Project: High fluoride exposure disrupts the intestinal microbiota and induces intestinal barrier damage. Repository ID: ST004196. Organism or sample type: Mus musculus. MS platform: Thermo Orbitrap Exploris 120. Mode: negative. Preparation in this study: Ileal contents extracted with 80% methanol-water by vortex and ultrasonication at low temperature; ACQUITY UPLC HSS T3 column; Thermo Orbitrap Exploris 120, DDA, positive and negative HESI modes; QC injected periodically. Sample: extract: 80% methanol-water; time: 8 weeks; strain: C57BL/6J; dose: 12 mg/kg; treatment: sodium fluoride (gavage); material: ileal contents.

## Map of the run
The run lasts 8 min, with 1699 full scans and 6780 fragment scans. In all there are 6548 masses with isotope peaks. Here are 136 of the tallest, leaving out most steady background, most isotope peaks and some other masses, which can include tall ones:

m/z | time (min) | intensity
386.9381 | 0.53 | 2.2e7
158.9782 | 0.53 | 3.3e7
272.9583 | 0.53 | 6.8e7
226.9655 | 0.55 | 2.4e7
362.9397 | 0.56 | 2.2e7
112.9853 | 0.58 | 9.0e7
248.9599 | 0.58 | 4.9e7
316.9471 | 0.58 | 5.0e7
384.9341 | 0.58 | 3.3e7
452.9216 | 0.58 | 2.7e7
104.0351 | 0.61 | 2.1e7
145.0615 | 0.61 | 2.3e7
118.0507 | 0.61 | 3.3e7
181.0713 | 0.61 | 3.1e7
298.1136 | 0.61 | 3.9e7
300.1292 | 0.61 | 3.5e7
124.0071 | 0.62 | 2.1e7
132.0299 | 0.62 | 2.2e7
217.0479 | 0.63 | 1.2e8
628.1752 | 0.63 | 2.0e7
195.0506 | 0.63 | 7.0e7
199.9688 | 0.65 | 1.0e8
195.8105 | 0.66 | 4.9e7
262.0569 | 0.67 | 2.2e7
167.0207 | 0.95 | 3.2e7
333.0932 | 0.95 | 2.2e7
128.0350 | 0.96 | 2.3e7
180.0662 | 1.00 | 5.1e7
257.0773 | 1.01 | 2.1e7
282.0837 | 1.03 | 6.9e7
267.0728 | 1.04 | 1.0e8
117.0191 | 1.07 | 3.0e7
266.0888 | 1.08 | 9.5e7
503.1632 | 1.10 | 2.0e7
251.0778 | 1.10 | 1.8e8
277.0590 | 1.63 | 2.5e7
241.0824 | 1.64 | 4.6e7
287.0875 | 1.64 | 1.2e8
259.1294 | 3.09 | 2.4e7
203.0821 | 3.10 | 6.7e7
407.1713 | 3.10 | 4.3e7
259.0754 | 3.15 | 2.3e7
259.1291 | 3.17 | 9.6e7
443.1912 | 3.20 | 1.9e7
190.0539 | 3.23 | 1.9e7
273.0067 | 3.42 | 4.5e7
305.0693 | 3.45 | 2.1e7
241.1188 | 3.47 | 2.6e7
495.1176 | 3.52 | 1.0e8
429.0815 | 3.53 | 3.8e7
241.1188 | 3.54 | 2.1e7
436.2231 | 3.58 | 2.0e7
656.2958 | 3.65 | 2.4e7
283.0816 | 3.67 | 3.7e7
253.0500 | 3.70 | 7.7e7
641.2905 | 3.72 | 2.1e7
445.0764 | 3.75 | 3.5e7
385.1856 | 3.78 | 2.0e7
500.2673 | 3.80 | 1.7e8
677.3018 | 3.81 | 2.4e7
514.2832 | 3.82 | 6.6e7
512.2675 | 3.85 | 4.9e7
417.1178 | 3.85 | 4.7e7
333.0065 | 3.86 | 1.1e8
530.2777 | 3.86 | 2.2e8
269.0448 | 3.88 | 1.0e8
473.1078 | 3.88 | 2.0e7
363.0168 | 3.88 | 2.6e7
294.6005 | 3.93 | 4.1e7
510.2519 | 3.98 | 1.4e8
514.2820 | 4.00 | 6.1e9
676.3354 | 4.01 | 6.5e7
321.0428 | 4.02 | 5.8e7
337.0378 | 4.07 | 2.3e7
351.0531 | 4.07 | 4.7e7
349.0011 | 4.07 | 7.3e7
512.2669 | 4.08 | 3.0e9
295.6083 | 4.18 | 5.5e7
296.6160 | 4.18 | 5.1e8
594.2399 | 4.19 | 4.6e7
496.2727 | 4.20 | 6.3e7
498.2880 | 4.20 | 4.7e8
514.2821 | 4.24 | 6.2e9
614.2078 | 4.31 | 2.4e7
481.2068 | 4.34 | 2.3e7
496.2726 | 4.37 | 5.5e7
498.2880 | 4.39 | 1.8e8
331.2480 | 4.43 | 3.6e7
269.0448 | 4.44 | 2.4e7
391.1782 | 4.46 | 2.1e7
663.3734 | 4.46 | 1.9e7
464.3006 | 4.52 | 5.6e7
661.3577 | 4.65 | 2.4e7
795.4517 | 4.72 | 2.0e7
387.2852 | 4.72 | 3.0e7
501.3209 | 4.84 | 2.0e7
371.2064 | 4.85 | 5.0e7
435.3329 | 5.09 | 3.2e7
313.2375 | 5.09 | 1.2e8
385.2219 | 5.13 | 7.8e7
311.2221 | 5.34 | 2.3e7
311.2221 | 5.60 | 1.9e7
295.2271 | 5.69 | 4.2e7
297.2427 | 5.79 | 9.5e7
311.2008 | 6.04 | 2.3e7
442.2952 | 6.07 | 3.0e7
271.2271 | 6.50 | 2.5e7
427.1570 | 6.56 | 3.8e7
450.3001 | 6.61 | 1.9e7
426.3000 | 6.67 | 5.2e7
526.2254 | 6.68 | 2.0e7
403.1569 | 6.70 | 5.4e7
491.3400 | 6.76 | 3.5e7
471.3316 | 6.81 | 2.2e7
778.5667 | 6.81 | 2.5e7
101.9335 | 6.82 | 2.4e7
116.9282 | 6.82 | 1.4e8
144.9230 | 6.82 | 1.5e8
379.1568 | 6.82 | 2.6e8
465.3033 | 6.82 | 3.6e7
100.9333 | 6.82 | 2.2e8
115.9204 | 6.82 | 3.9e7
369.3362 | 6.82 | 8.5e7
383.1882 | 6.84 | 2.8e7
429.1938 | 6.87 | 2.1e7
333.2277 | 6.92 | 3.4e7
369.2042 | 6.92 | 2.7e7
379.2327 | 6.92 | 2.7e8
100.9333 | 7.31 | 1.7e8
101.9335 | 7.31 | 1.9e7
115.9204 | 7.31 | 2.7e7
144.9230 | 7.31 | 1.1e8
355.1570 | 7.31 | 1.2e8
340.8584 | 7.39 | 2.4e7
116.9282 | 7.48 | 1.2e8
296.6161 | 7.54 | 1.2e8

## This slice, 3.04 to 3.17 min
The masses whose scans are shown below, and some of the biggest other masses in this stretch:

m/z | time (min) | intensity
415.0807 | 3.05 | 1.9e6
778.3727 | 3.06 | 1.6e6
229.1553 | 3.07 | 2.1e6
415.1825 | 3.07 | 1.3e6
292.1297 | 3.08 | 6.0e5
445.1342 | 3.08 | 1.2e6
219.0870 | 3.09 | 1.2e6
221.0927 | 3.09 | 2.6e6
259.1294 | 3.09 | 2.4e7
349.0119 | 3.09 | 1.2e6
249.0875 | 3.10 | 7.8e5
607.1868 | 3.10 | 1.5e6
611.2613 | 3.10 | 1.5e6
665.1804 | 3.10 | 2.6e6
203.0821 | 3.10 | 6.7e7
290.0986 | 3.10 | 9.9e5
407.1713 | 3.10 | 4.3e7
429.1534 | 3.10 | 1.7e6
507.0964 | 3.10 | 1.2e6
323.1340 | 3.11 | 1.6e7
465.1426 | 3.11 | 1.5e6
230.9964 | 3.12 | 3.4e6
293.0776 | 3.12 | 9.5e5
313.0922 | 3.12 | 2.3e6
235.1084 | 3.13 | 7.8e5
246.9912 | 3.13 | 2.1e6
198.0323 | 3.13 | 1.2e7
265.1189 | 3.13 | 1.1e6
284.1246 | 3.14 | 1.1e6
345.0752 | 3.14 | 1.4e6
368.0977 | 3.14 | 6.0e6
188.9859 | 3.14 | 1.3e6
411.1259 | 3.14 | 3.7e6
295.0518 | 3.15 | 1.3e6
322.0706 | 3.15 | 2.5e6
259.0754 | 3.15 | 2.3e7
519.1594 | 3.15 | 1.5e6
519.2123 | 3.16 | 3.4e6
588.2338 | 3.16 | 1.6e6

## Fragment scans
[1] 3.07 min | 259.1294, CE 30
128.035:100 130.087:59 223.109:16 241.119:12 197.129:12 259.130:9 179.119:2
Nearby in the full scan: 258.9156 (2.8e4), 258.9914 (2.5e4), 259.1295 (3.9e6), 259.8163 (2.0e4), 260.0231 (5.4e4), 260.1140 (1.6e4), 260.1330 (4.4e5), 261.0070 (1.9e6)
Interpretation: Composition C11H19N2O5-; not identified further. Confidence 1.00. Likely class: Carboxylic acids and derivatives.
Assigned peaks:
128.035: C5H6NO3-
130.087: C6H12NO2-
197.129: C10H17N2O2-
223.109: C11H15N2O3-
241.119: C11H17N2O4-
259.130: C11H19N2O5- precursor

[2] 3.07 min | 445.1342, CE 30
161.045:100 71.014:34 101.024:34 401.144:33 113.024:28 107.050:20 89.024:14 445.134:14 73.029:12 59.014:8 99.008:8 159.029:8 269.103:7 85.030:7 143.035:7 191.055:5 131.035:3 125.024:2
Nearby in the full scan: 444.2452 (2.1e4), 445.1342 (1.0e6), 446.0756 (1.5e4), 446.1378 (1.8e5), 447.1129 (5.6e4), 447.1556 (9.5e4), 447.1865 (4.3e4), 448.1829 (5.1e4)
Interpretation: Composition C19H25O12-; not identified further. Confidence 1.00. Likely class: Organooxygen compounds.
Assigned peaks:
59.014: C2H3O2-
71.014: C3H3O2-
73.029: C3H5O2-
85.030: C4H5O2-
89.024: C3H5O3-
99.008: C4H3O3-
101.024: C4H5O3-
107.050: C7H7O-
113.024: C5H5O3-
143.035: C6H7O4-
159.029: C6H7O5-
161.045: C6H9O5-
191.055: C7H11O6-
269.103: C13H17O6-
401.144: C18H25O10-
445.134: C19H25O12- precursor

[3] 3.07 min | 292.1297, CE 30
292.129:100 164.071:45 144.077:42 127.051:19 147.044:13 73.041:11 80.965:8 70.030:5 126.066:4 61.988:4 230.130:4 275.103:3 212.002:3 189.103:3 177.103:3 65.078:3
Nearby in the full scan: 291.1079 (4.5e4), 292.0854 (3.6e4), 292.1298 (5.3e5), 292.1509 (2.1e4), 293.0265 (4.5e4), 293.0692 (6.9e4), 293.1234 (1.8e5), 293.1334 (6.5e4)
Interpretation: Composition C14H18N3O4-; not identified further. Confidence 1.00. Likely class: Carboxylic acids and derivatives.
Assigned peaks:
70.030: C3H4NO-
73.041: C2H5N2O-
126.066: C5H8N3O-
127.051: C5H7N2O2-
144.077: C5H10N3O2-
147.044: C9H7O2-
164.071: C9H10NO2-
177.103: C10H13N2O-
189.103: C11H13N2O-
230.130: C13H16N3O-
275.103: C14H15N2O4-
292.129: C14H18N3O4- precursor

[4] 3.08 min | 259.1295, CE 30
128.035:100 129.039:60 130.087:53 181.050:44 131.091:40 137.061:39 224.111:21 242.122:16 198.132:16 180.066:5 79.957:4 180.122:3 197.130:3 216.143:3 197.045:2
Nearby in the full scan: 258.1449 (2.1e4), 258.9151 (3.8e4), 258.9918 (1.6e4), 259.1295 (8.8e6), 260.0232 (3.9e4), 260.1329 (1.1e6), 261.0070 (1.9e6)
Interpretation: C11H19N2O5-; most likely C11H20N2O5 as [M-H]-. No structure assigned. Confidence 1.00. Likely class: Carboxylic acids and derivatives.
Assigned peaks:
128.035: C5H6NO3-
130.087: C6H12NO2-
137.061: C8H9O2-
180.066: C9H10NO3-
181.050: C9H9O4-
Candidates for C11H20N2O5 [M-H]-, with the chance of each:
gamma-Glu-Ile, CCC(C)C(NC(=O)CCC(N)C(=O)O)C(=O)O: 10%
gamma-Glutamylleucine, CC(C)CC(NC(=O)CCC(N)C(=O)O)C(=O)O: 7%
2-[[(4S)-4-amino-4-carboxybutanoyl]amino]hexanoic acid, CCCCC(NC(=O)CCC(N)C(=O)O)C(=O)O: 6%
none of these: 77%

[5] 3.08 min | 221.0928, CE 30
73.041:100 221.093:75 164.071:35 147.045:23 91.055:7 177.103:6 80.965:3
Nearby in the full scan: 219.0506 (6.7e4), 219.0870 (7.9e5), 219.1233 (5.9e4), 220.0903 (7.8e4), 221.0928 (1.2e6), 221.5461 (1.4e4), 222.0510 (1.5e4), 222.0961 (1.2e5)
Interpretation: Composition C11H13N2O3-; not identified further. Confidence 1.00. Likely class: Carboxylic acids and derivatives.
Assigned peaks:
73.041: C2H5N2O-
91.055: C7H7-
147.045: C9H7O2-
164.071: C9H10NO2-
177.103: C10H13N2O-
221.093: C11H13N2O3- precursor

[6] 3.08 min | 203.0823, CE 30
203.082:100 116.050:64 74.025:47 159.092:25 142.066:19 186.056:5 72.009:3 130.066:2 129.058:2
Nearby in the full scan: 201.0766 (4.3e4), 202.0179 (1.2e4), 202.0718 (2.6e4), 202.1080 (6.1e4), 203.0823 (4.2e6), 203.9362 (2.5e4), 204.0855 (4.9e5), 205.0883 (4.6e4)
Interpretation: Neutral formula C11H12N2O2 ([M-H]-); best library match Tryptophan, SMILES [nH]1cc(CC(N)C(=O)O)c2ccccc12. A positional isomer or stereoisomer could give the same spectrum. Compound class: Indoles and derivatives.
Assigned peaks:
72.009: C2H2NO2-
74.025: C2H4NO2- glycinate
116.050: C8H6N-
142.066: C10H8N-
159.092: C10H11N2-
186.056: C11H8NO2-
203.082: C11H11N2O2- precursor

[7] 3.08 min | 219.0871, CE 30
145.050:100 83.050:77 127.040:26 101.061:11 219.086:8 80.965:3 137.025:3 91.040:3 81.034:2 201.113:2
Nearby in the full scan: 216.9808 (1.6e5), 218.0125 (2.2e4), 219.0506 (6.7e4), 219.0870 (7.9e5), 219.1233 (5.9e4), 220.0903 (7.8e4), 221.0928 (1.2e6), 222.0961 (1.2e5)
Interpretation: Composition C9H15O6-; not identified further. Confidence 1.00. Likely class: Hydroxy acids and derivatives.
Assigned peaks:
83.050: C5H7O-
101.061: C5H9O2-
127.040: C6H7O3-
145.050: C6H9O4-
219.086: C9H15O6- precursor

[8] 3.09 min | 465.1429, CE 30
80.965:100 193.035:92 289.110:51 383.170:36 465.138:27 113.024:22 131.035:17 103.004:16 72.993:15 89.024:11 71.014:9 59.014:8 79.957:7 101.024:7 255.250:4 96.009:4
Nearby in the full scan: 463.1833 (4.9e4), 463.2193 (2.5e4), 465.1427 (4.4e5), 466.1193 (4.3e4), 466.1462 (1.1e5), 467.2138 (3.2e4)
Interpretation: Best ion formula, uncertain: C19H29O11S-. Confidence 0.51.
Assigned peaks:
59.014: C2H3O2-
71.014: C3H3O2-
72.993: C2HO3-
80.965: HO3S-
89.024: C3H5O3-
101.024: C4H5O3-
103.004: C3H3O4-
113.024: C5H5O3-
131.035: C5H7O4-
193.035: C6H9O7-
289.110: C13H21O5S-
383.170: C19H27O8-
465.138: C19H29O11S- precursor

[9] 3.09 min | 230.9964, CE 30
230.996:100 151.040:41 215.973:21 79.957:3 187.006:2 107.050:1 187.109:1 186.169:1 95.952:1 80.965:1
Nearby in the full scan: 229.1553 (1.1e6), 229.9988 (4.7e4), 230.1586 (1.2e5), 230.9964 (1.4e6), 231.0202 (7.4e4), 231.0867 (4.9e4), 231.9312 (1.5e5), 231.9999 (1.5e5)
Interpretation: C8H7O6S-; most likely C8H8O6S as [M-H]-. No structure assigned. Confidence 0.94.
Assigned peaks:
151.040: C8H7O3-
187.006: C7H7O4S-
215.973: C7H4O6S-•
230.996: C8H7O6S- precursor
Candidates for C8H8O6S [M-H]-, with the chance of each:
2-[4-(sulfooxy)phenyl]acetic acid, O=C(O)Cc1ccc(OS(=O)(=O)O)cc1: 35%
3-Hydroxyphenylaceitic acid sulfate, O=C(O)Cc1cccc(OS(=O)(=O)O)c1: 4%
none of these: 61%

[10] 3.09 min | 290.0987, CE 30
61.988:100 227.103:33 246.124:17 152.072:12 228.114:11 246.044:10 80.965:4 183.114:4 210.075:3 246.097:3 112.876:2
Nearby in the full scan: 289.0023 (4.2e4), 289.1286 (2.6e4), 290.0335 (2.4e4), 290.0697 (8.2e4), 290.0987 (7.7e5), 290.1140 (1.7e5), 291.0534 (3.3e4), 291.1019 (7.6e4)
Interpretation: Composition C10H16N3O7-; not identified further. Confidence 0.96. Likely class: Carboxylic acids and derivatives.
Assigned peaks:
152.072: C8H10NO2-
183.114: C9H15N2O2-

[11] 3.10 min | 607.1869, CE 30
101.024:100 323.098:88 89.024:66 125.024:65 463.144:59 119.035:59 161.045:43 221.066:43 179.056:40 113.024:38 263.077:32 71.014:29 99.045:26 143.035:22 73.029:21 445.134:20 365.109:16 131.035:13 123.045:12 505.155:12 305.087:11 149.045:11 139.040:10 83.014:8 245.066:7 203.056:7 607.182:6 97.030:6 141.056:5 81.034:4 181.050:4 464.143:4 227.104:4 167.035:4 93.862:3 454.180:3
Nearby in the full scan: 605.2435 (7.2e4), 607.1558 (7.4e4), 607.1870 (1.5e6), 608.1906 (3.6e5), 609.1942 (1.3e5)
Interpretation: C25H35O17-; most likely C25H36O17 as [M-H]-. No structure assigned. Confidence 0.97.
Assigned peaks:
71.014: C3H3O2-
73.029: C3H5O2-
81.034: C5H5O-
83.014: C4H3O2-
89.024: C3H5O3-
97.030: C5H5O2-
99.045: C5H7O2-
101.024: C4H5O3-
113.024: C5H5O3-
119.035: C4H7O4-
123.045: C7H7O2-
125.024: C6H5O3-
131.035: C5H7O4-
139.040: C7H7O3-
141.056: C7H9O3-
143.035: C6H7O4-
149.045: C5H9O5-
161.045: C6H9O5-
179.056: C6H11O6-
203.056: C8H11O6-
221.066: C8H13O7-
245.066: C10H13O7-
263.077: C10H15O8-
305.087: C12H17O9-
323.098: C12H19O10-
445.134: C19H25O12-
463.144: C19H27O13-
505.155: C21H29O14-
607.182: C25H35O17- precursor

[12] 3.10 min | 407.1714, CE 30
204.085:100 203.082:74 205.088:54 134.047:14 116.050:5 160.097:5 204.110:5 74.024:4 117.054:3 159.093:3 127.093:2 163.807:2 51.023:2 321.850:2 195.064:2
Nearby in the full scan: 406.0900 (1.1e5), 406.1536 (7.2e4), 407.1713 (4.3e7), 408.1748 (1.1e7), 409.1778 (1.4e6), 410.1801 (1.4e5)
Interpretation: Elutes with scan 6, and the two masses fit one molecule, C11H12N2O2, as [M-H]- there and [2M-H]- here. So this ion is probably C22H23N4O4-.
Assigned peaks:
116.050: C8H6N-
160.097: C7H14NO3-
203.082: C11H11N2O2-

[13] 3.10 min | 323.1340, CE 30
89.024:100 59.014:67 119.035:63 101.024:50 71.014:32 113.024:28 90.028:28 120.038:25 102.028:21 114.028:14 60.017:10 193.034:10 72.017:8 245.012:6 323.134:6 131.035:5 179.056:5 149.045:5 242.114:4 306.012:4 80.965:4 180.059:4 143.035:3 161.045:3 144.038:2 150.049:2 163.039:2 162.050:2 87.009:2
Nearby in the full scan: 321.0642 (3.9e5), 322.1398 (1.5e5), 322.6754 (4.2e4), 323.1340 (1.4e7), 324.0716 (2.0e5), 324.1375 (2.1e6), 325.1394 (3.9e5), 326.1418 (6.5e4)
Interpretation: Composition C13H23O9-; not identified further. Confidence 0.94.
Assigned peaks:
59.014: C2H3O2-
71.014: C3H3O2-
89.024: C3H5O3-
101.024: C4H5O3-
113.024: C5H5O3-
119.035: C4H7O4-
131.035: C5H7O4-
149.045: C5H9O5-
179.056: C6H11O6-
193.034: C6H9O7-
323.134: C13H23O9- precursor

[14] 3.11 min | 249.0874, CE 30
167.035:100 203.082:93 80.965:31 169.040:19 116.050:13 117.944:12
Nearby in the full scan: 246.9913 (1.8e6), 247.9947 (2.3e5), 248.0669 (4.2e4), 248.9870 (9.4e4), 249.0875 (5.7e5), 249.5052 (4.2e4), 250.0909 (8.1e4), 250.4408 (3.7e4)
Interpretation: Elutes with scan 6, and together they fit one molecule, C11H12N2O2, as [M-H]- there and [M+HCOO]- here. So this ion is probably C12H13N2O4-.
Assigned peaks:
116.050: C8H6N-
167.035: C8H7O4-
203.082: C11H11N2O2-

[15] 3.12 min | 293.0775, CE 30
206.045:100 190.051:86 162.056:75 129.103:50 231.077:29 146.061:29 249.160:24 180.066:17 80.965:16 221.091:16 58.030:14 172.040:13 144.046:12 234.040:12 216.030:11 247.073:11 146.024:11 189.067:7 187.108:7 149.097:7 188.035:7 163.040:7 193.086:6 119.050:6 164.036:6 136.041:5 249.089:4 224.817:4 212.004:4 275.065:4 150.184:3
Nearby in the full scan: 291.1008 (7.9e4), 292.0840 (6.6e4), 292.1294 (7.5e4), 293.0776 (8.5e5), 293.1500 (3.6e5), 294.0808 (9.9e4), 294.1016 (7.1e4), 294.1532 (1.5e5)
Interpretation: Composition C13H13N2O6-; not identified further. Confidence 0.98.
Assigned peaks:
58.030: C2H4NO-
119.050: C8H7O-
136.041: C7H6NO2-
144.046: C9H6NO-
146.061: C9H8NO-
149.097: C10H13O-
162.056: C9H8NO2-
163.040: C9H7O3-
164.036: C8H6NO3-
172.040: C10H6NO2-
180.066: C9H10NO3-
188.035: C10H6NO3-
189.067: C10H9N2O2-
190.051: C10H8NO3-
193.086: C11H13O3-
206.045: C10H8NO4-
216.030: C11H6NO4-
231.077: C12H11N2O3-
234.040: C11H8NO5-
247.073: C12H11N2O4-

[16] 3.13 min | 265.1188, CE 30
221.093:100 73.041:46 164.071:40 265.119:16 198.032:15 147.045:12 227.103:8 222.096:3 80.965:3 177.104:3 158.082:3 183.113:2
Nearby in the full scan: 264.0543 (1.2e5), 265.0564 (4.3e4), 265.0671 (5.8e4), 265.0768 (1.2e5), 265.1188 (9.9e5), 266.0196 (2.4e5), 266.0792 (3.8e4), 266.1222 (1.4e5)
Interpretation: H-Thr-Phe-OH, CC(O)C(N)C(=O)NC(Cc1ccccc1)C(=O)O or a close isomer (C13H18N2O4, [M-H]-). Confidence 0.93. Likely class: Carboxylic acids and derivatives.
Assigned peaks:
73.041: C2H5N2O-
147.045: C9H7O2-
164.071: C9H10NO2-
221.093: C11H13N2O3-
227.103: C10H15N2O4-
265.119: C13H17N2O4- precursor

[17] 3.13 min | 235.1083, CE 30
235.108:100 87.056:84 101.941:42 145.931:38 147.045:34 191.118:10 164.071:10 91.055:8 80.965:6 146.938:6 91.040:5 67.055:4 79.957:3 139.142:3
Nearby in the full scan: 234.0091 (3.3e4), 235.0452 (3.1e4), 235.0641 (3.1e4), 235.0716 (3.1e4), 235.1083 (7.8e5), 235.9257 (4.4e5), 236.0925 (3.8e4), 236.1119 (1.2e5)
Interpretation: Composition C12H15N2O3-; not identified further. Confidence 1.00. Likely class: Carboxylic acids and derivatives.
Assigned peaks:
67.055: C5H7-
87.056: C3H7N2O-
91.040: C3H7O3-
91.055: C7H7-
147.045: C9H7O2-
164.071: C9H10NO2-
191.118: C11H15N2O-
235.108: C12H15N2O3- precursor

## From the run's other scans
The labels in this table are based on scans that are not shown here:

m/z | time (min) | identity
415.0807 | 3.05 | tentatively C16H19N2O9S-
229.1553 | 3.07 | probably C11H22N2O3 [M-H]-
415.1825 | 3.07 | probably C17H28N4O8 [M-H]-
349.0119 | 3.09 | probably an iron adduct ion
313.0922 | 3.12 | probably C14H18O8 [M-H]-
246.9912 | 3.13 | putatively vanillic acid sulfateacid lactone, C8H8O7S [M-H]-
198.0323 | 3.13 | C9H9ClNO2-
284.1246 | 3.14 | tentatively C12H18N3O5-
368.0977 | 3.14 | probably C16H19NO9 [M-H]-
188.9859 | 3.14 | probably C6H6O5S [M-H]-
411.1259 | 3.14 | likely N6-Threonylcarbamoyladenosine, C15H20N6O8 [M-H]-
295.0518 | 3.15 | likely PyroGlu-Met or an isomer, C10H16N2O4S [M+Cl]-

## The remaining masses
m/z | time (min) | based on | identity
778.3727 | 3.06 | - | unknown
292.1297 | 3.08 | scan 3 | C14H18N3O4-
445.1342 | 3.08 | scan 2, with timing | C19H25O12-, probably an in-source fragment of the molecule that gives 607.1868 (C25H36O17)
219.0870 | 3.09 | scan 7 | C9H15O6-
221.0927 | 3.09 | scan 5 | C11H13N2O3-
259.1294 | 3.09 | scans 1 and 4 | probably C11H20N2O5 [M-H]-
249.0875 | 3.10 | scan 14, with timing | probably [M+HCOO]- of the molecule that gives 203.0821 (putatively Tryptophan)
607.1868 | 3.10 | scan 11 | probably C25H36O17 [M-H]-
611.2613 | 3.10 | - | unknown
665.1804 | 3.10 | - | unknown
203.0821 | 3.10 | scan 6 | putatively Tryptophan, C11H12N2O2 [M-H]-
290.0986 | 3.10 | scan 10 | C10H16N3O7-
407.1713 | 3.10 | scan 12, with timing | probably [2M-H]- of the molecule that gives 203.0821 (putatively Tryptophan)
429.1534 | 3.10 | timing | probably [2M+Na-2H]- of the molecule that gives 203.0821 (putatively Tryptophan)
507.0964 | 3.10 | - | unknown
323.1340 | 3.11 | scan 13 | C13H23O9-
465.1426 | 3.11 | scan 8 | tentatively C19H29O11S-
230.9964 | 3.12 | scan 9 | probably C8H8O6S [M-H]-
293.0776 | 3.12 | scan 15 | C13H13N2O6-
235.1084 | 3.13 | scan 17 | C12H15N2O3-
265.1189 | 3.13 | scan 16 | H-Thr-Phe-OH or an isomer, C13H18N2O4 [M-H]-
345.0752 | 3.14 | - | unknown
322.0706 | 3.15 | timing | probably [M+NO3]- of the molecule that gives 295.0518 (likely PyroGlu-Met or an isomer)
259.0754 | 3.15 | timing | probably [M-H]- of the molecule that gives 295.0518 (likely PyroGlu-Met or an isomer)
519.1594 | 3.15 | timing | probably [2M-H]- of the molecule that gives 295.0518 (likely PyroGlu-Met or an isomer)
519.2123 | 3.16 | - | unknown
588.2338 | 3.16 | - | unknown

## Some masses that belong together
- At 3.10 min, 2 masses probably come from one molecule, C25H36O17: 607.1868 [M-H]- and 445.1342 fragment.
- At 3.10 min, 4 masses probably come from one molecule, putatively Tryptophan (C11H12N2O2): 203.0821 [M-H]-, 249.0875 [M+HCOO]-, 407.1713 [2M-H]- and 429.1534 [2M+Na-2H]-.
- At 3.15 min, 4 masses probably come from one molecule, likely PyroGlu-Met or an isomer (C10H16N2O4S): 295.0518 [M+Cl]-, 259.0754 [M-H]-, 322.0706 [M+NO3]- and 519.1594 [2M-H]-.